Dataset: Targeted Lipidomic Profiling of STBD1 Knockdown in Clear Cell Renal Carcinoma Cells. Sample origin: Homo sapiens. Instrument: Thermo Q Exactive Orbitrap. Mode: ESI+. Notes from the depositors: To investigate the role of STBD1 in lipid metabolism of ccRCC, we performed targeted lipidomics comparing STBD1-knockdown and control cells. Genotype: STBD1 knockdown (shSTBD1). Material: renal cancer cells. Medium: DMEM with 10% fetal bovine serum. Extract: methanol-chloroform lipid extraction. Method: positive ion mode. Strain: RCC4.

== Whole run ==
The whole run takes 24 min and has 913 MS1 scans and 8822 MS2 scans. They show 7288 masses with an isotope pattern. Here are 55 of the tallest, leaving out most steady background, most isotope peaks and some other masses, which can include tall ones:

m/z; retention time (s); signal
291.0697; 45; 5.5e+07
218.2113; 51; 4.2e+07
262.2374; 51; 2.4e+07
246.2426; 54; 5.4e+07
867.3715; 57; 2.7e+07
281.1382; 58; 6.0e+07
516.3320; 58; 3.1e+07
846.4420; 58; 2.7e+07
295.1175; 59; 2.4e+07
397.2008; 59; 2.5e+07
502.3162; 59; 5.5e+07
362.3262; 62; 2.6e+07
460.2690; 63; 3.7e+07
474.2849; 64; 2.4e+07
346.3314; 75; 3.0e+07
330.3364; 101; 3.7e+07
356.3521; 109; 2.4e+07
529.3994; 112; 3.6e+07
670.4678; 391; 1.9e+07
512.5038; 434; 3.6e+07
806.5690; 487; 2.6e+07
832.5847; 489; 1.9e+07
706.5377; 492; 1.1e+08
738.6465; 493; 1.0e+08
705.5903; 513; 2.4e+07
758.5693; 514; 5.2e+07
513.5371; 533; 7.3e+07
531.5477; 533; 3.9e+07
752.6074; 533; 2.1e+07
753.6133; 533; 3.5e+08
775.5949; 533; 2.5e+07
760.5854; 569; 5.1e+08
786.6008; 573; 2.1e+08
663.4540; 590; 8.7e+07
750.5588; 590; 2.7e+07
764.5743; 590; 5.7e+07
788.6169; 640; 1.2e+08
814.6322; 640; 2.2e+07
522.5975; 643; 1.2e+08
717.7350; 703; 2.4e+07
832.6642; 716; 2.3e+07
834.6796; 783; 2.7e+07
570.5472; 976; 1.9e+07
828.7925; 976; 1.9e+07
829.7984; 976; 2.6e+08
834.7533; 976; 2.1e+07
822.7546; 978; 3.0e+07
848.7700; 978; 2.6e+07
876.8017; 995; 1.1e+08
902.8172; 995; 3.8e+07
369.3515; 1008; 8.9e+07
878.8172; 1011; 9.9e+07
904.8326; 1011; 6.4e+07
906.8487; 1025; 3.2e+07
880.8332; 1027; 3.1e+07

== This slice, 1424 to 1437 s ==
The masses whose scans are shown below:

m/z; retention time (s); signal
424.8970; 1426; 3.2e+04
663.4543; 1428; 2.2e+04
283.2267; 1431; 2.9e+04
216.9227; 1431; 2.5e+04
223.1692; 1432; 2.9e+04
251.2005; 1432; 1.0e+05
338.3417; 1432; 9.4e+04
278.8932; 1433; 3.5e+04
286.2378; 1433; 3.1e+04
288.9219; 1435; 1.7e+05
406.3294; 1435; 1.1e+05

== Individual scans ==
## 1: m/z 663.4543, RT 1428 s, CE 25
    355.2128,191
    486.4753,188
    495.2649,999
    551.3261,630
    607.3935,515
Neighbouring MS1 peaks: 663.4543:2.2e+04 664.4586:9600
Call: Tentatively Tris(2,4-di-tert-butylphenyl)phosphate, CC(C)(C)c1ccc(OP(=O)(Oc2ccc(C(C)(C)C)cc2C(C)(C)C)Oc2ccc(C(C)(C)C)cc2C(C)(C)C)c(C(C)(C)C)c1 (C42H63O4P, [M+H]+).

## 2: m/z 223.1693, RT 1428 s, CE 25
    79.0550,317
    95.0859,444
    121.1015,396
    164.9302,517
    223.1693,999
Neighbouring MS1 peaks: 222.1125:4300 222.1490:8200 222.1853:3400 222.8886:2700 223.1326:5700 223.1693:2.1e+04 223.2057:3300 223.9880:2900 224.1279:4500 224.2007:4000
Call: Best ion formula, uncertain: C14H23O2+. (p = 0.87).
Fragment ions: 223.1693: C14H23O2+ (precursor); 121.1015: C9H13+; 95.0859: C7H11+; 79.0550: C6H7+
Chance of each structure for C14H22O2 [M+H]+: 0.38 C=C(C)C(=O)OC1CC2CCC1(C)C2(C)C; 0.06 C=CC(=O)OC1(C)C2(C)CCC(C2)C1(C)C; 0.56 none of these

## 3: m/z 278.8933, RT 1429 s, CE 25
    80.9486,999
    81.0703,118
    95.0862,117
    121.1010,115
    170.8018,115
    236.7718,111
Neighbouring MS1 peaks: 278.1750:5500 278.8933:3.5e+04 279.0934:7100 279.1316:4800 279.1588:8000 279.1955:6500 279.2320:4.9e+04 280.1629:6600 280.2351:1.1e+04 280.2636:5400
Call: Reads as inorganic or metal-containing ion. This scan alone may not settle the call. (p = 0.78) The spectrum may be mixed.

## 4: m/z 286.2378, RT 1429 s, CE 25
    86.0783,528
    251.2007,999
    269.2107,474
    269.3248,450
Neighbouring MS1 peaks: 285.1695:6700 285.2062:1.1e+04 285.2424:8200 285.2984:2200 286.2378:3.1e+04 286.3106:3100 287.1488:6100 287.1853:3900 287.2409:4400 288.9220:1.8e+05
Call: Composition C16H32NO3+; not identified further.

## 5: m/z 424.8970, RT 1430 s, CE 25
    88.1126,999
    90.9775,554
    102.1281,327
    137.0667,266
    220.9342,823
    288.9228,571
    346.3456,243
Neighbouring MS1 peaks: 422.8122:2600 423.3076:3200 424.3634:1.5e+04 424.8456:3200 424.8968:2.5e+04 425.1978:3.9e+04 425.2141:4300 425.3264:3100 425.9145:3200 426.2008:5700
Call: Reads as inorganic or metal-containing ion. (p = 0.80) The spectrum may be mixed.

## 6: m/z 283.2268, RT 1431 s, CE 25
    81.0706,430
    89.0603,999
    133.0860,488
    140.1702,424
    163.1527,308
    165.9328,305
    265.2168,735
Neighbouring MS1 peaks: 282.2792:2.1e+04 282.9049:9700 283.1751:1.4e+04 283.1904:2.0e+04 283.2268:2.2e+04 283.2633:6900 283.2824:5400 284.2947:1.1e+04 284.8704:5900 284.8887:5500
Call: Best ion formula, uncertain: C17H31O3+. (p = 0.87) The spectrum may be mixed.
Fragment ions: 265.2168: C17H29O2+; 81.0706: C6H9+

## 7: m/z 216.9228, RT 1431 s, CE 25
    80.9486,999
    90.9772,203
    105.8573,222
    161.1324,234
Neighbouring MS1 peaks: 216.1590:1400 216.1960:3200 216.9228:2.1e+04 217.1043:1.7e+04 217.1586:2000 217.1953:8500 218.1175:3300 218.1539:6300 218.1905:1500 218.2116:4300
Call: Reads as inorganic or metal-containing ion. (p = 0.65) The spectrum may be mixed.

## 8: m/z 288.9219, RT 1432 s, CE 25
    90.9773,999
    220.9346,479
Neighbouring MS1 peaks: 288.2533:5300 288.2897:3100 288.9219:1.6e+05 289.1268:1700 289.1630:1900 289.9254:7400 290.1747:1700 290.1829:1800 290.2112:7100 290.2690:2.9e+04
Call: Reads as inorganic or metal-containing ion. (p = 0.65)

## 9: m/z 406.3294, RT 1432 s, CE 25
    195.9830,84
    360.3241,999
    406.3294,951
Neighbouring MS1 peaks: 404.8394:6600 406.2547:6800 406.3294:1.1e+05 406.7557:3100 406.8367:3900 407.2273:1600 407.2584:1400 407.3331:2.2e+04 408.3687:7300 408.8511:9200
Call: Best ion formula, uncertain: C23H45NNaO3+. This scan alone may not settle the call.

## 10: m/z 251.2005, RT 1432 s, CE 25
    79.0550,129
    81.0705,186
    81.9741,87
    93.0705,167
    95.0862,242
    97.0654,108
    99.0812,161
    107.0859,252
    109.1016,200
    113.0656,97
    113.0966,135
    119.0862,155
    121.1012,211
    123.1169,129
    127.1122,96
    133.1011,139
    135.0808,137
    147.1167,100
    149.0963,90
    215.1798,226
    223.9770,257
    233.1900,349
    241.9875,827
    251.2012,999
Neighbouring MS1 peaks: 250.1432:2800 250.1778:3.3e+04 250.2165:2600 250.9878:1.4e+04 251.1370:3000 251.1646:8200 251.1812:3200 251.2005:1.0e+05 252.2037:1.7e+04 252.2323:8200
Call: Composition C16H27O2+; not identified further. (p = 0.91).
Fragment ions: 251.2012: C16H27O2+ (precursor); 215.1798: C16H23+; 149.0963: C10H13O+; 147.1167: C11H15+; 135.0808: C9H11O+; 133.1011: C10H13+; 127.1122: C8H15O+; 123.1169: C9H15+; 121.1012: C9H13+; 119.0862: C9H11+; 113.0966: C7H13O+; 109.1016: C8H13+; 107.0859: C8H11+; 99.0812: C6H11O+; 97.0654: C6H9O+; 95.0862: C7H11+; 93.0705: C7H9+; 81.0705: C6H9+; 79.0550: C6H7+

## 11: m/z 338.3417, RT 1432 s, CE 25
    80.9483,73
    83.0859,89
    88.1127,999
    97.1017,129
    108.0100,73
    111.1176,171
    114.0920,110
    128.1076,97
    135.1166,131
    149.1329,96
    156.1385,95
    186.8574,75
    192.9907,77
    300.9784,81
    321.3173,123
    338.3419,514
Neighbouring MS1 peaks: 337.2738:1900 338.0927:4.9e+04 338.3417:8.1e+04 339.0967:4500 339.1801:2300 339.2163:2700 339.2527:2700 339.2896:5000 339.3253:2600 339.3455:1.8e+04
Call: Likely the lipid FA 22:1 amide (C22H43NO, [M+H]+). (p = 0.78).
Fragment ions: 338.3419: C22H44NO+ (precursor); 321.3173: C22H41O+; 156.1385: C9H18NO+; 149.1329: C11H17+; 135.1166: C10H15+; 128.1076: C7H14NO+; 114.0920: C6H12NO+; 111.1176: C8H15+; 97.1017: C7H13+; 88.1127: C5H14N+; 83.0859: C6H11+

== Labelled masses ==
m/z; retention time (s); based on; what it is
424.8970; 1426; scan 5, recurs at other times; probably an inorganic or metal-containing ion (perhaps background, or a peak's tail)
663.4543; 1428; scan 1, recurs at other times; tentatively Tris(2,4-di-tert-butylphenyl)phosphate, C42H63O4P [M+H]+, usually a lab contaminant (perhaps background, or a peak's tail)
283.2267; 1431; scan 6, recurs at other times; tentatively C17H31O3+ (the spectrum may be mixed) (perhaps background, or a peak's tail)
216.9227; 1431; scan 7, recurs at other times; probably an inorganic or metal-containing ion (perhaps background, or a peak's tail)
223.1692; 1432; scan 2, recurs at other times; tentatively C14H23O2+ (perhaps background, or a peak's tail)
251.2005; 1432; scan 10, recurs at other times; C16H27O2+ (perhaps background, or a peak's tail)
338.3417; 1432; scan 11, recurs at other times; likely FA 22:1 amide, C22H43NO [M+H]+, usually a lab contaminant (perhaps background, or a peak's tail)
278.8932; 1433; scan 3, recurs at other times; probably an inorganic or metal-containing ion (perhaps background, or a peak's tail)
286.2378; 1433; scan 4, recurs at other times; probably C16H32NO3+ (perhaps background, or a peak's tail)
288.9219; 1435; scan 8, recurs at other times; probably an inorganic or metal-containing ion (perhaps background, or a peak's tail)
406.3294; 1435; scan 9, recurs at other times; tentatively C23H45NNaO3+ (perhaps background, or a peak's tail)